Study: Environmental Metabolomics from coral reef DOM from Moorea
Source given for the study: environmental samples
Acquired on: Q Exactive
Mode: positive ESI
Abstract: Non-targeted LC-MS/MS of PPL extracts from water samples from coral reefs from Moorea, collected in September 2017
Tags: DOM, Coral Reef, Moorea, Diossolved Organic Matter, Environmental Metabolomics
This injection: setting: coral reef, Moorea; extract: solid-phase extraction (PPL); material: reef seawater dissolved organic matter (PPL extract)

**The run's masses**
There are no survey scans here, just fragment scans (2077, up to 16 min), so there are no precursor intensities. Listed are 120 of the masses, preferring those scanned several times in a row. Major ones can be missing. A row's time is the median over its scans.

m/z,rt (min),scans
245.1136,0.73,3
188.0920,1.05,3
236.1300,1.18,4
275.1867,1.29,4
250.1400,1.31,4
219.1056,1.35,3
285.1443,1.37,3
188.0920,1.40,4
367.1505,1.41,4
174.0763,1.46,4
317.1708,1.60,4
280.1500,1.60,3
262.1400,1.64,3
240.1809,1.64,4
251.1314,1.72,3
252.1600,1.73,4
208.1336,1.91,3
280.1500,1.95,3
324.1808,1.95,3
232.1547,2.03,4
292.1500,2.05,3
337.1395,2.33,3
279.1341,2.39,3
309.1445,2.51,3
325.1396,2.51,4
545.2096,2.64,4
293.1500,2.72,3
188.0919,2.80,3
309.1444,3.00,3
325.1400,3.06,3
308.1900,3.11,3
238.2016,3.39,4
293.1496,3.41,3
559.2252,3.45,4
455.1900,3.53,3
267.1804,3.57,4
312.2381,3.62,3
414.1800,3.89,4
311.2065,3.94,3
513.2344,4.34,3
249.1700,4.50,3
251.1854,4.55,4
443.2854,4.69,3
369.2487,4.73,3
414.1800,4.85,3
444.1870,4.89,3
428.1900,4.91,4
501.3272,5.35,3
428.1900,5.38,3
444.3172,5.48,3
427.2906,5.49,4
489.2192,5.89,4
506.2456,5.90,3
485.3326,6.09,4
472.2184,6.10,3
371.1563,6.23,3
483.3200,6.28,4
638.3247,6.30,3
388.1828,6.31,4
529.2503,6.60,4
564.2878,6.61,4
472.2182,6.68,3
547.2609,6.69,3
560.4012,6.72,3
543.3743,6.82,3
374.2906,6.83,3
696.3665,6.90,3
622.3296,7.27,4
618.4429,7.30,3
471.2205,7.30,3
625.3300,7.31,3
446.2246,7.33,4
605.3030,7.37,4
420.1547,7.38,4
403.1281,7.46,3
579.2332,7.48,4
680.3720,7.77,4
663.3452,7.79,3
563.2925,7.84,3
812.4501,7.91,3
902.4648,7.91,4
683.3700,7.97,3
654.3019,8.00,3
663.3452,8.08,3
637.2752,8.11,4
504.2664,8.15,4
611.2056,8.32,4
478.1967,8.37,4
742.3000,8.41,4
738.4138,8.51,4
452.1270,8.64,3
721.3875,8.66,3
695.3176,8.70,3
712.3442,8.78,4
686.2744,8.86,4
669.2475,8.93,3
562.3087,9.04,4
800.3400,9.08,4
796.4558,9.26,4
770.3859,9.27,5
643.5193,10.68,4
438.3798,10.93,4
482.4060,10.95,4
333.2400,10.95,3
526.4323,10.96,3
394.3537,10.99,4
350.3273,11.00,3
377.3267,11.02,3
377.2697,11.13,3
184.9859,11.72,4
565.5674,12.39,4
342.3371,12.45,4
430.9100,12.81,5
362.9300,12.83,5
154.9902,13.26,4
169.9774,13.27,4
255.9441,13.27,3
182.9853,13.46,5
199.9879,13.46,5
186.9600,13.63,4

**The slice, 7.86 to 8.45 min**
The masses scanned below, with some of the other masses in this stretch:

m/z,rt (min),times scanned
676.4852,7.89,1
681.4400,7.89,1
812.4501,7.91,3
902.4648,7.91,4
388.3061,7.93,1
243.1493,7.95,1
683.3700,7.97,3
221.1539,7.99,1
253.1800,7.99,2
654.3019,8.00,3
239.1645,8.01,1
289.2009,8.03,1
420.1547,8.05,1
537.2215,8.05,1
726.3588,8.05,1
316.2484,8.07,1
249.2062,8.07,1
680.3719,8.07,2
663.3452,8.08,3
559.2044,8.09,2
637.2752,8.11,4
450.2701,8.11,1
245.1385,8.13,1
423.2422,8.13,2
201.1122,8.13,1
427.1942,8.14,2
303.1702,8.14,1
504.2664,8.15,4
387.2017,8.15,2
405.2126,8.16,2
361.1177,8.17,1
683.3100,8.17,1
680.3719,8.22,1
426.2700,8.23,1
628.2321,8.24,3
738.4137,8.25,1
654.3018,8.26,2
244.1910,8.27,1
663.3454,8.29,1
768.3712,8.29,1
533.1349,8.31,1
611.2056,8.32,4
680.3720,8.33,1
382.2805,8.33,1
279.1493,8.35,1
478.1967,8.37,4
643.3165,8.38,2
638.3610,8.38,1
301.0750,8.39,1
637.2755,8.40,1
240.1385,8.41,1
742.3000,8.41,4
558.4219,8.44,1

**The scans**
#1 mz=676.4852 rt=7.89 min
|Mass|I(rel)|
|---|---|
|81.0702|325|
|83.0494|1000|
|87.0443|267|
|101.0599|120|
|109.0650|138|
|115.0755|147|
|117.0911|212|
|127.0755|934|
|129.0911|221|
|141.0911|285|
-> Likely formula C32H66O13 ([M+NH4]+, ion C32H70NO13+). (p = 0.79).
Assigned peaks:
m/z 81.0702 C6H9+
m/z 83.0494 C5H7O+
m/z 87.0443 C4H7O2+
m/z 101.0599 C5H9O2+
m/z 109.0650 C7H9O+
m/z 115.0755 C6H11O2+
m/z 117.0911 C6H13O2+
m/z 127.0755 C7H11O2+
m/z 129.0911 C7H13O2+
m/z 141.0911 C8H13O2+

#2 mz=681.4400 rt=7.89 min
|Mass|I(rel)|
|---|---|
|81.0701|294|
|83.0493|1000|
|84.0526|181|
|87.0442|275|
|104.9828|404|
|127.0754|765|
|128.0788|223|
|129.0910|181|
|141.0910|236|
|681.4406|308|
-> Appears at about the same time as scan 1, and together they fit one molecule, C32H66O13, as [M+NH4]+ there and [M+Na]+ here. The ion is then C32H66NaO13+.
Assigned peaks:
m/z 81.0701 C6H9+
m/z 83.0493 C5H7O+
m/z 87.0442 C4H7O2+
m/z 104.9828 C2HO5+
m/z 127.0754 C7H11O2+
m/z 129.0910 C7H13O2+
m/z 141.0910 C8H13O2+
m/z 681.4406 C32H66NaO13+ precursor

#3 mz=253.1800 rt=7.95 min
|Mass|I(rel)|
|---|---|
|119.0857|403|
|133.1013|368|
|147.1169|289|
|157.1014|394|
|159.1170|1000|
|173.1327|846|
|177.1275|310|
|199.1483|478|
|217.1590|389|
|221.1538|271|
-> Likely formula C15H24O3 ([M+H]+, ion C15H25O3+). (p = 0.84).
Assigned peaks:
m/z 119.0857 C9H11+ loss of C6H14O3
m/z 133.1013 C10H13+ loss of C5H12O3
m/z 147.1169 C11H15+ loss of C4H10O3
m/z 157.1014 C12H13+
m/z 159.1170 C12H15+
m/z 173.1327 C13H17+
m/z 177.1275 C12H17O+ loss of C3H8O2
m/z 199.1483 C15H19+ loss of 3 H2O
m/z 217.1590 C15H21O+ loss of 2 H2O
m/z 221.1538 C14H21O2+ loss of CH4O

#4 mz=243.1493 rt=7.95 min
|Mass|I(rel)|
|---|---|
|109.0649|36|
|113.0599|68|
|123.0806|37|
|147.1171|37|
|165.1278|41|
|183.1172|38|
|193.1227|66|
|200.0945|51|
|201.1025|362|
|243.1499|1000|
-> Best ion formula, uncertain: C15H19N2O+. (p = 0.52).
Assigned peaks:
m/z 109.0649 C7H9O+ loss of C8H10N2
m/z 123.0806 C8H11O+ loss of C7H8N2
m/z 147.1171 C11H15+ loss of C4H4N2O
m/z 165.1278 C11H17O+ loss of C4H2N2
m/z 183.1172 C14H15+ loss of CH4N2O
m/z 200.0945 C12H12N2O+•
m/z 201.1025 C12H13N2O+ loss of C3H6
m/z 243.1499 C15H19N2O+ precursor

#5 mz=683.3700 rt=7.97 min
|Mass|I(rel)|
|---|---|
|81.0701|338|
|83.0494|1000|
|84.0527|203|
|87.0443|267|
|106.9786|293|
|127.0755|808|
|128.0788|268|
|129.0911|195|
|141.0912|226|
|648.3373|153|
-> By mass alone: 141.0912 C8H13O2+, 129.0911 C7H13O2+, 127.0755 C7H11O2+, 87.0443 C4H7O2+, 83.0494 C5H7O+, 81.0701 C6H9+. Candidate ion formulas, none certain: C41H51N2O7+, score 0.28; C29H55N4O14+, score 0.18. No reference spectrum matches.

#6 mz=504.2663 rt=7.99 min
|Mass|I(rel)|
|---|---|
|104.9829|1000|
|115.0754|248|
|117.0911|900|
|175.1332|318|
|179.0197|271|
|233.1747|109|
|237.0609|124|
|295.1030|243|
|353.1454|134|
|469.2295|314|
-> Best ion formula, uncertain: C21H46NO8S2+. (p = 0.89).
Assigned peaks:
m/z 115.0754 C6H11O2+
m/z 117.0911 C6H13O2+
m/z 175.1332 C9H19O3+
m/z 233.1747 C12H25O4+
m/z 469.2295 C21H41O7S2+ loss of H2O + NH3

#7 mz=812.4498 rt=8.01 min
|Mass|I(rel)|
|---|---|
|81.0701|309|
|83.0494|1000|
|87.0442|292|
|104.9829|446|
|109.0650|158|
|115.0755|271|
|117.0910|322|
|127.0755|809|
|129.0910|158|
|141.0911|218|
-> By mass alone: 141.0911 C8H13O2+, 129.0910 C7H13O2+, 127.0755 C7H11O2+, 117.0910 C6H13O2+, 115.0755 C6H11O2+, 109.0650 C7H9O+, 87.0442 C4H7O2+, 83.0494 C5H7O+, 81.0701 C6H9+. No formula scored well. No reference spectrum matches.

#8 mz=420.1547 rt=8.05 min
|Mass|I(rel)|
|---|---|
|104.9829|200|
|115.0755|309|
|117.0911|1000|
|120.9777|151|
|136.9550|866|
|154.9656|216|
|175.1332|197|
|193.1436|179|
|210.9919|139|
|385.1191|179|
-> Likely formula C15H30O6S3 ([M+NH4]+, ion C15H34NO6S3+). (p = 0.75).
Assigned peaks:
m/z 115.0755 C6H11O2+
m/z 117.0911 C6H13O2+
m/z 136.9550 C2HO5S+
m/z 154.9656 C2H3O6S+
m/z 175.1332 C9H19O3+
m/z 193.1436 C9H21O4+

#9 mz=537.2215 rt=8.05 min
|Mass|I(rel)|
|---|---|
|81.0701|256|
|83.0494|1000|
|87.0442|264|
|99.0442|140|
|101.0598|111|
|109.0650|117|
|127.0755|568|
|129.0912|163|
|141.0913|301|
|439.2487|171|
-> By mass alone: 141.0913 C8H13O2+, 129.0912 C7H13O2+, 127.0755 C7H11O2+, 109.0650 C7H9O+, 101.0598 C5H9O2+, 99.0442 C5H7O2+, 87.0442 C4H7O2+, 83.0494 C5H7O+, 81.0701 C6H9+. Candidate ion formulas, none certain: C27H34N2NaO8+, score 0.19. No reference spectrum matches.

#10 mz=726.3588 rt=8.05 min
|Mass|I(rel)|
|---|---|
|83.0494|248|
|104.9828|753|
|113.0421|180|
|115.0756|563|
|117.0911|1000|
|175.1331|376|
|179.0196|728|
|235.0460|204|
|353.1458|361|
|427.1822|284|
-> By mass alone: 117.0911 C6H13O2+, 115.0756 C6H11O2+, 83.0494 C5H7O+. No formula scored well. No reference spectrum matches.

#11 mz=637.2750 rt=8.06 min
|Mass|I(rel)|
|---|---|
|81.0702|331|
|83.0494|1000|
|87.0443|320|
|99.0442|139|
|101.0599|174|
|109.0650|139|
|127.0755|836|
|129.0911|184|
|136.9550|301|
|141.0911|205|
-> By mass alone: 141.0911 C8H13O2+, 129.0911 C7H13O2+, 127.0755 C7H11O2+, 109.0650 C7H9O+, 101.0599 C5H9O2+, 99.0442 C5H7O2+, 87.0443 C4H7O2+, 83.0494 C5H7O+, 81.0702 C6H9+. Candidate ion formulas, none certain: C27H51KO12P+, score 0.22; C25H51O14P2+, score 0.12. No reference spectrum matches.

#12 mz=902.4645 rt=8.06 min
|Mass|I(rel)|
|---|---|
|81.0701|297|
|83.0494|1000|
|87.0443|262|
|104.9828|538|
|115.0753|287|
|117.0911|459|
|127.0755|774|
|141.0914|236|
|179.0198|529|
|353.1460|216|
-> By mass alone: 141.0914 C8H13O2+, 127.0755 C7H11O2+, 117.0911 C6H13O2+, 115.0753 C6H11O2+, 87.0443 C4H7O2+, 83.0494 C5H7O+, 81.0701 C6H9+. No formula scored well. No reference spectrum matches.

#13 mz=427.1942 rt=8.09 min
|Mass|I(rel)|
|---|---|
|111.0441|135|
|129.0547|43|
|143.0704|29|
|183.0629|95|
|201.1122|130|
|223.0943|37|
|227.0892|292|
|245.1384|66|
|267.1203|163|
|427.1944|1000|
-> Likely formula C19H32O9 ([M+Na]+, ion C19H32NaO9+). (p = 0.97).
Assigned peaks:
m/z 111.0441 C6H7O2+
m/z 129.0547 C6H9O3+
m/z 143.0704 C7H11O3+
m/z 183.0629 C7H12NaO4+
m/z 201.1122 C10H17O4+
m/z 223.0943 C10H16NaO4+
m/z 227.0892 C9H16NaO5+
m/z 245.1384 C12H21O5+ loss of C7H11NaO4
m/z 267.1203 C12H20NaO5+ loss of C7H12O4
m/z 427.1944 C19H32NaO9+ precursor

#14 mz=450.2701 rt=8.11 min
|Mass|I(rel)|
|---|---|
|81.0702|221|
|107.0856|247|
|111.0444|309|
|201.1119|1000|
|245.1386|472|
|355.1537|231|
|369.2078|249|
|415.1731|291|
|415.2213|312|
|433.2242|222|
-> Best ion formula, uncertain: C21H40NO9+. A better scan would help confirm this. (p = 0.71).
Assigned peaks:
m/z 81.0702 C6H9+
m/z 107.0856 C8H11+
m/z 111.0444 C6H7O2+
m/z 201.1119 C10H17O4+
m/z 245.1386 C12H21O5+

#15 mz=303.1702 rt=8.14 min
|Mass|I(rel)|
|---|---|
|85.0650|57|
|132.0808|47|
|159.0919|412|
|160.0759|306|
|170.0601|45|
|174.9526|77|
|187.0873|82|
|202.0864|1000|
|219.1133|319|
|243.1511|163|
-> [M+H]+ of C17H22N2O3; a weak lead is methyl (2R)-3-(1H-indol-3-yl)-2-(pentanoylamino)propanoate, CCCCC(=O)NC(Cc1c[nH]c2ccccc12)C(=O)OC or something close to it. (p = 0.51).
Assigned peaks:
m/z 85.0650 C5H9O+
m/z 132.0808 C9H10N+ loss of C8H13NO3
m/z 159.0919 C10H11N2+ loss of C7H12O3
m/z 160.0759 C10H10NO+ loss of C7H13NO2
m/z 170.0601 C11H8NO+ loss of C6H15NO2
m/z 187.0873 C11H11N2O+ loss of C6H12O2
m/z 202.0864 C12H12NO2+ loss of C5H11NO
m/z 219.1133 C12H15N2O2+ loss of C5H8O
Candidates for C17H22N2O3 [M+H]+, with the chance of each:
methyl (2R)-3-(1H-indol-3-yl)-2-(pentanoylamino)propanoate, CCCCC(=O)NC(Cc1c[nH]c2ccccc12)C(=O)OC: 12%
COC(=O)C(Cc1c[nH]c2ccccc12)NC(=O)CC(C)C: 8%
something else: 80%

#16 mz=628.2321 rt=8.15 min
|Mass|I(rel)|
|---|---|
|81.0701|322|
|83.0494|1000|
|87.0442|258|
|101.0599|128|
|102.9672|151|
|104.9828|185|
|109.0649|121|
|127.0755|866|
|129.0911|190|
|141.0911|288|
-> By mass alone: 141.0911 C8H13O2+, 129.0911 C7H13O2+, 127.0755 C7H11O2+, 109.0649 C7H9O+, 101.0599 C5H9O2+, 87.0442 C4H7O2+, 83.0494 C5H7O+, 81.0701 C6H9+. No formula scored well. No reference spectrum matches.

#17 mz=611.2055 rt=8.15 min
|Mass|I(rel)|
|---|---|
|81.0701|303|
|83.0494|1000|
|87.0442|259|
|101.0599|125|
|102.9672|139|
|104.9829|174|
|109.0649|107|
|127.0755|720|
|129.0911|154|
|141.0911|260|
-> By mass alone: 141.0911 C8H13O2+, 129.0911 C7H13O2+, 127.0755 C7H11O2+, 109.0649 C7H9O+, 101.0599 C5H9O2+, 87.0442 C4H7O2+, 83.0494 C5H7O+, 81.0701 C6H9+. No formula scored well. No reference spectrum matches.

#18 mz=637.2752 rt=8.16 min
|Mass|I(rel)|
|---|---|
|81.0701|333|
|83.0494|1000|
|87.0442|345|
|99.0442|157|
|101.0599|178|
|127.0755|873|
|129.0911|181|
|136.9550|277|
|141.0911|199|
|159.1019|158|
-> Candidate ion formulas, none certain: C25H51O14P2+, score 0.70; C34H41N2O10+, score 0.09. If right, neutral C25H50O14P2, [M+H]+. Assuming C25H51O14P2+: assigned ions: 159.1019 C8H15O3+, 141.0911 C8H13O2+, 136.9550 C2H3O3P2+, 129.0911 C7H13O2+, 127.0755 C7H11O2+, 101.0599 C5H9O2+, 99.0442 C5H7O2+, 87.0442 C4H7O2+, 83.0494 C5H7O+, 81.0701 C6H9+. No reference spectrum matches.

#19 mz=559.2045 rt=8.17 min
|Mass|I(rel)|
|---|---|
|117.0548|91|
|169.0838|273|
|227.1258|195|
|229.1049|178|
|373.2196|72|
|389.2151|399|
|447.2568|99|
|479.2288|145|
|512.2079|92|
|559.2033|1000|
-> By mass alone: 117.0548 C5H9O3+. No formula scored well. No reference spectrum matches.

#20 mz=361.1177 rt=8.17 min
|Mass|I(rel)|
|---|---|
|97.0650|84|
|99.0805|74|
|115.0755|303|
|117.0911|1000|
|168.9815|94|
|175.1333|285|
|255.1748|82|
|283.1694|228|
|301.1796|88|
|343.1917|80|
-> By mass alone: 117.0911 C6H13O2+, 115.0755 C6H11O2+, 99.0805 C6H11O+, 97.0650 C6H9O+. No formula scored well. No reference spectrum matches.

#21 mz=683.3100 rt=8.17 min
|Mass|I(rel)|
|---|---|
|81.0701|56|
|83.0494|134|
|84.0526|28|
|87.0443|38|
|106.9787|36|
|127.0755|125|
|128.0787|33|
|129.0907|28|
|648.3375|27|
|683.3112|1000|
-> By mass alone: 129.0907 C7H13O2+, 127.0755 C7H11O2+, 87.0443 C4H7O2+, 83.0494 C5H7O+, 81.0701 C6H9+. No formula scored well. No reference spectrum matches.

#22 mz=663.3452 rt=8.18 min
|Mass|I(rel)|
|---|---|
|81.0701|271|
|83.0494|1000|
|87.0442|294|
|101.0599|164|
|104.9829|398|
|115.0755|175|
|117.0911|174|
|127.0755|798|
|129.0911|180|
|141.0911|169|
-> By mass alone: 141.0911 C8H13O2+, 129.0911 C7H13O2+, 127.0755 C7H11O2+, 117.0911 C6H13O2+, 115.0755 C6H11O2+, 101.0599 C5H9O2+, 87.0442 C4H7O2+, 83.0494 C5H7O+, 81.0701 C6H9+. No formula scored well. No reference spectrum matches.

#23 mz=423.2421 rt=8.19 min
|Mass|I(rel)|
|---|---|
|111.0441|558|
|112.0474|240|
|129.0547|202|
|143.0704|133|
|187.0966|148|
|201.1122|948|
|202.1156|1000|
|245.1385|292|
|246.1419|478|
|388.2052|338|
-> Likely formula C19H32O9 ([M+NH4]+, ion C19H36NO9+). The selected precursor is its M+1 isotope peak. (p = 0.91)

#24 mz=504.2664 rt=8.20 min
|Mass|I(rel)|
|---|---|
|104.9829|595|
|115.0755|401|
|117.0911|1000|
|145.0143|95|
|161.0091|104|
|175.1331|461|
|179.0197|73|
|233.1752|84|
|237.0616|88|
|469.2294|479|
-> Best ion formula, uncertain: C21H46NO8S2+. (p = 0.89).
Assigned peaks:
m/z 115.0755 C6H11O2+
m/z 117.0911 C6H13O2+
m/z 175.1331 C9H19O3+
m/z 233.1752 C12H25O4+
m/z 469.2294 C21H41O7S2+ loss of H2O + NH3

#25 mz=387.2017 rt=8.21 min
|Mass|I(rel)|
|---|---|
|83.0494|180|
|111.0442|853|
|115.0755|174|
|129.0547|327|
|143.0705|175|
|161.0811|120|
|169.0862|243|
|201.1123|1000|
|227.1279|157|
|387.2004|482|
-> Elutes with scan 13, and together they fit one molecule, C19H32O9, as [M+Na]+ there and [M+H-H2O]+ here. That would make the ion C19H31O8+.
Assigned peaks:
m/z 83.0494 C5H7O+
m/z 111.0442 C6H7O2+
m/z 115.0755 C6H11O2+
m/z 129.0547 C6H9O3+
m/z 143.0705 C7H11O3+
m/z 161.0811 C7H13O4+
m/z 169.0862 C9H13O3+
m/z 201.1123 C10H17O4+ loss of C9H14O4
m/z 227.1279 C12H19O4+ loss of C7H12O4
m/z 387.2004 C19H31O8+ precursor

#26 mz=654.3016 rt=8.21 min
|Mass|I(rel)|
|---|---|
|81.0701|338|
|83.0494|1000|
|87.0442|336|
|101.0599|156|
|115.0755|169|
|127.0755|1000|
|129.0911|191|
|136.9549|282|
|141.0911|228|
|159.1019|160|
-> By mass alone: 159.1019 C8H15O3+, 141.0911 C8H13O2+, 129.0911 C7H13O2+, 127.0755 C7H11O2+, 115.0755 C6H11O2+, 101.0599 C5H9O2+, 87.0442 C4H7O2+, 83.0494 C5H7O+, 81.0701 C6H9+. Candidate ion formulas, none certain: C34H44N3O10+, score 0.15; C25H54NO14P2+, score 0.09. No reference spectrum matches.

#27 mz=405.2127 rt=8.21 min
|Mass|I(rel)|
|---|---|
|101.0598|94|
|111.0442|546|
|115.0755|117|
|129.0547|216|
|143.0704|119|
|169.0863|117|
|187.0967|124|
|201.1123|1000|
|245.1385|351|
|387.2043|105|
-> Comes out with scan 13, and the two masses fit one molecule, C19H32O9, as [M+Na]+ there and [M+H]+ here. So this ion is probably C19H33O9+.
Assigned peaks:
m/z 101.0598 C5H9O2+
m/z 111.0442 C6H7O2+
m/z 115.0755 C6H11O2+
m/z 129.0547 C6H9O3+
m/z 143.0704 C7H11O3+
m/z 169.0863 C9H13O3+
m/z 187.0967 C9H15O4+
m/z 201.1123 C10H17O4+
m/z 245.1385 C12H21O5+ loss of C7H12O4

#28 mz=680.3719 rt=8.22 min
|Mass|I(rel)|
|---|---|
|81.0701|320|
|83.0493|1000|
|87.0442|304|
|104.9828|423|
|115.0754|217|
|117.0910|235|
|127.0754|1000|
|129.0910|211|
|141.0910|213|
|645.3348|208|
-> Precursor loses H2O + NH3 to 645.3348. By mass alone: 141.0910 C8H13O2+, 129.0910 C7H13O2+, 127.0754 C7H11O2+, 117.0910 C6H13O2+, 115.0754 C6H11O2+, 87.0442 C4H7O2+, 83.0493 C5H7O+, 81.0701 C6H9+. No formula scored well. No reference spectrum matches.

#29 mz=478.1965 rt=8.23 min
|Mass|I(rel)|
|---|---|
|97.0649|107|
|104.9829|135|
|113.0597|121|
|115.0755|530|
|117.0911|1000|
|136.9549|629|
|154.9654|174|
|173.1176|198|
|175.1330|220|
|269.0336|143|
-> By mass alone: 173.1176 C9H17O3+, 117.0911 C6H13O2+, 115.0755 C6H11O2+, 113.0597 C6H9O2+, 97.0649 C6H9O+. No formula scored well. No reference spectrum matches.

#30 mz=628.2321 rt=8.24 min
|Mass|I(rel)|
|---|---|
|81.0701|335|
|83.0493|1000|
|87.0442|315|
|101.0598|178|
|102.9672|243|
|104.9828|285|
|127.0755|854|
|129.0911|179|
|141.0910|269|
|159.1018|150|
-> By mass alone: 159.1018 C8H15O3+, 141.0910 C8H13O2+, 129.0911 C7H13O2+, 127.0755 C7H11O2+, 101.0598 C5H9O2+, 87.0442 C4H7O2+, 83.0493 C5H7O+, 81.0701 C6H9+. No formula scored well. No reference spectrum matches.

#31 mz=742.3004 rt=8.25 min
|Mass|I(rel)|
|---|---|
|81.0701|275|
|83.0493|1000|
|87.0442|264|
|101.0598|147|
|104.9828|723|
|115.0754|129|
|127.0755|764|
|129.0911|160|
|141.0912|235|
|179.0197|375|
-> By mass alone: 141.0912 C8H13O2+, 129.0911 C7H13O2+, 127.0755 C7H11O2+, 115.0754 C6H11O2+, 101.0598 C5H9O2+, 87.0442 C4H7O2+, 83.0493 C5H7O+, 81.0701 C6H9+. No formula scored well. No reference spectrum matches.

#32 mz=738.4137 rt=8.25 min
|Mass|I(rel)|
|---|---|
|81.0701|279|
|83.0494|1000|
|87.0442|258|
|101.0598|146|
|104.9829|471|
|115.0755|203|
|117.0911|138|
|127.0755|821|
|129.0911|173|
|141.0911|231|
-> By mass alone: 141.0911 C8H13O2+, 129.0911 C7H13O2+, 127.0755 C7H11O2+, 117.0911 C6H13O2+, 115.0755 C6H11O2+, 101.0598 C5H9O2+, 87.0442 C4H7O2+, 83.0494 C5H7O+, 81.0701 C6H9+. No formula scored well. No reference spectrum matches.

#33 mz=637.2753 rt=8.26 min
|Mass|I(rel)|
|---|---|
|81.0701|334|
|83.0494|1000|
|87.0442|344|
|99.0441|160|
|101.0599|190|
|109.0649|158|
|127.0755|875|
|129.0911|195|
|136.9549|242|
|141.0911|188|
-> Candidate ion formulas, none certain: C25H51O14P2+, score 0.61; C30H47NaO11P+, score 0.22; C34H41N2O10+, score 0.15. If right, neutral C25H50O14P2, [M+H]+. Assuming C25H51O14P2+: assigned ions: 141.0911 C8H13O2+, 136.9549 C2H3O3P2+, 129.0911 C7H13O2+, 127.0755 C7H11O2+, 109.0649 C7H9O+, 101.0599 C5H9O2+, 99.0441 C5H7O2+, 87.0442 C4H7O2+, 83.0494 C5H7O+, 81.0701 C6H9+. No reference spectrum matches.

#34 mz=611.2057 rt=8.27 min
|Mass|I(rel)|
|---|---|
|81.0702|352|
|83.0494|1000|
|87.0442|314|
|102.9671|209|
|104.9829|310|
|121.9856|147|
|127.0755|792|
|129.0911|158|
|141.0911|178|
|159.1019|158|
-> By mass alone: 159.1019 C8H15O3+, 141.0911 C8H13O2+, 129.0911 C7H13O2+, 127.0755 C7H11O2+, 87.0442 C4H7O2+, 83.0494 C5H7O+, 81.0702 C6H9+. No formula scored well. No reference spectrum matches.

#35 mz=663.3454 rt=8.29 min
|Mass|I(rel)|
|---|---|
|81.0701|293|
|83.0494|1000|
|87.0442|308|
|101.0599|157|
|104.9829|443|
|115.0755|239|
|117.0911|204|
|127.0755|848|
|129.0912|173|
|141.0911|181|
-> By mass alone: 141.0911 C8H13O2+, 129.0912 C7H13O2+, 127.0755 C7H11O2+, 117.0911 C6H13O2+, 115.0755 C6H11O2+, 101.0599 C5H9O2+, 87.0442 C4H7O2+, 83.0494 C5H7O+, 81.0701 C6H9+. No formula scored well. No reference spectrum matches.

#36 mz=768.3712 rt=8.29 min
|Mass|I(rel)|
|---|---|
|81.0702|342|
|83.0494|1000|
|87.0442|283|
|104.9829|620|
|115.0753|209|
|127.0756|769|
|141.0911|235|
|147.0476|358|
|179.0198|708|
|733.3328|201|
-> Precursor loses H2O + NH3 to 733.3328. By mass alone: 141.0911 C8H13O2+, 127.0756 C7H11O2+, 115.0753 C6H11O2+, 87.0442 C4H7O2+, 83.0494 C5H7O+, 81.0702 C6H9+. No formula scored well. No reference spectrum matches.

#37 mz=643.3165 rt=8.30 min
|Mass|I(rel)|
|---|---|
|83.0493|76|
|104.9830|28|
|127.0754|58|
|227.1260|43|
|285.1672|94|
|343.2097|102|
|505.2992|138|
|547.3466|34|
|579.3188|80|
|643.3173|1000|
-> By mass alone: 127.0754 C7H11O2+, 83.0493 C5H7O+. No formula scored well. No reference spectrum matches.

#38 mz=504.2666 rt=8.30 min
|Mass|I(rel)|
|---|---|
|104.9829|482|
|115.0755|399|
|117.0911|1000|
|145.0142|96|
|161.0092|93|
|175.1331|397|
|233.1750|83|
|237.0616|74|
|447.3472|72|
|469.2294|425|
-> Best ion formula, uncertain: C21H46NO8S2+. (p = 0.89).
Assigned peaks:
m/z 115.0755 C6H11O2+
m/z 117.0911 C6H13O2+
m/z 175.1331 C9H19O3+
m/z 233.1750 C12H25O4+
m/z 469.2294 C21H41O7S2+ loss of H2O + NH3

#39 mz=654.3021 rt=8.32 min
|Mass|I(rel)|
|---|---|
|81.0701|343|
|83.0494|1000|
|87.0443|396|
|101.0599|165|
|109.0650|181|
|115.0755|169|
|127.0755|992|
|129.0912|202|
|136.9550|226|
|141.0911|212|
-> By mass alone: 141.0911 C8H13O2+, 129.0912 C7H13O2+, 127.0755 C7H11O2+, 115.0755 C6H11O2+, 109.0650 C7H9O+, 101.0599 C5H9O2+, 87.0443 C4H7O2+, 83.0494 C5H7O+, 81.0701 C6H9+. Candidate ion formulas, none certain: C34H44N3O10+, score 0.35. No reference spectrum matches.

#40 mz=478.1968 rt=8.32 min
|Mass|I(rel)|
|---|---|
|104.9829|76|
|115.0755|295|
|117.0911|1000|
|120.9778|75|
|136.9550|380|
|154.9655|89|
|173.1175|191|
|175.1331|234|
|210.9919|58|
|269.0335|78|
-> By mass alone: 173.1175 C9H17O3+, 117.0911 C6H13O2+, 115.0755 C6H11O2+. No formula scored well. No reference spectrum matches.

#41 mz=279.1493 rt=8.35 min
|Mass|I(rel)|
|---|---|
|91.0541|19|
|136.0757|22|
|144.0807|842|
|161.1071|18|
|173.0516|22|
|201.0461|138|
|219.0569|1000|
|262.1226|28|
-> The ion is C18H19N2O+.

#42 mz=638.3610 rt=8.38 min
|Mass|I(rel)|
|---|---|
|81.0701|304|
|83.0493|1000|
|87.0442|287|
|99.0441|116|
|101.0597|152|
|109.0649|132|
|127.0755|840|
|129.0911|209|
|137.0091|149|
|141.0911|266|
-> By mass alone: 141.0911 C8H13O2+, 129.0911 C7H13O2+, 127.0755 C7H11O2+, 109.0649 C7H9O+, 101.0597 C5H9O2+, 99.0441 C5H7O2+, 87.0442 C4H7O2+, 83.0493 C5H7O+, 81.0701 C6H9+. No formula scored well. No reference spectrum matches.

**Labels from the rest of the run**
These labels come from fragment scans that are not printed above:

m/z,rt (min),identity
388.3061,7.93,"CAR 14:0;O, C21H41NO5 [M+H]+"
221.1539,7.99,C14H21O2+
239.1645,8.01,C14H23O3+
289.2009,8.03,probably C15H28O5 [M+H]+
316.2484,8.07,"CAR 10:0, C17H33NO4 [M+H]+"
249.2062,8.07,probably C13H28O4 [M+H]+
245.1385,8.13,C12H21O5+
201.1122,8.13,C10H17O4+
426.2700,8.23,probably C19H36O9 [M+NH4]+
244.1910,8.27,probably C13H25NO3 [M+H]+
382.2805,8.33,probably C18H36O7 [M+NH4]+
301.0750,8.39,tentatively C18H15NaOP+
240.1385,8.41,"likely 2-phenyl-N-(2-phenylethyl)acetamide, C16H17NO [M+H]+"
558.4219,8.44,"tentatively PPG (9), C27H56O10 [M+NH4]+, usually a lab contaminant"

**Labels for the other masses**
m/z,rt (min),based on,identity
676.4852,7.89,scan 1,probably C32H66O13 [M+NH4]+
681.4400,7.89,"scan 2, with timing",probably [M+Na]+ of the molecule that gives 676.4852 (C32H66O13)
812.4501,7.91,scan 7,unlabelled
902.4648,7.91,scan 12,unlabelled
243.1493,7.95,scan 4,tentatively C15H19N2O+
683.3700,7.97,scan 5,unlabelled
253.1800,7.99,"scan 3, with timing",probably [M+H-2H2O]+ of the molecule that gives 289.2009 (C15H28O5)
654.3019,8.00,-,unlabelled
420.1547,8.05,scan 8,probably C15H30O6S3 [M+NH4]+
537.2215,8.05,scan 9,unlabelled
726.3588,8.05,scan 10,unlabelled
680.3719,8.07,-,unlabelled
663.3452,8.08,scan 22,unlabelled
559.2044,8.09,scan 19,unlabelled
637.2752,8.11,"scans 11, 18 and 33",unlabelled
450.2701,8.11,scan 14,tentatively C21H40NO9+
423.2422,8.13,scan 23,perhaps an isotope peak of C19H36NO9+
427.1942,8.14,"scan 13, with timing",probably [M+Na]+ of the molecule that gives 405.2126 (C19H32O9)
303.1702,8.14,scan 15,"tentatively methyl (2R)-3-(1H-indol-3-yl)-2-(pentanoylamino)propanoate or an isomer, C17H22N2O3 [M+H]+"
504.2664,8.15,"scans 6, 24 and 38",tentatively C21H46NO8S2+
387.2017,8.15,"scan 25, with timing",probably [M+H-H2O]+ of the molecule that gives 405.2126 (C19H32O9)
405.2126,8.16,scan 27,probably C19H32O9 [M+H]+
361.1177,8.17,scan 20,unlabelled
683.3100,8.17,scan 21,unlabelled
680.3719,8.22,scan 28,unlabelled
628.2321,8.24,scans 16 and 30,unlabelled
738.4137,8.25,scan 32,unlabelled
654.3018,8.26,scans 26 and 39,unlabelled
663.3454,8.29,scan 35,unlabelled
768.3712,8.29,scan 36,unlabelled
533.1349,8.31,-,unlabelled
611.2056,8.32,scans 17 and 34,unlabelled
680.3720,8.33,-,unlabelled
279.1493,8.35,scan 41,probably C18H19N2O+
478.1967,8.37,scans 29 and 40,unlabelled
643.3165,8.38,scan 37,unlabelled
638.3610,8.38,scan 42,unlabelled
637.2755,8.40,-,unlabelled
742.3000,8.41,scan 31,unlabelled

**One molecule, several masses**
- At 7.89 min, 2 masses probably come from one molecule, C32H66O13: 676.4852 [M+NH4]+ and 681.4400 [M+Na]+.
- At 8.03 min, 2 masses probably come from one molecule, C15H28O5: 289.2009 [M+H]+ and 253.1800 [M+H-2H2O]+.
- At 8.16 min, 3 masses probably come from one molecule, C19H32O9: 405.2126 [M+H]+, 427.1942 [M+Na]+ and 387.2017 [M+H-H2O]+.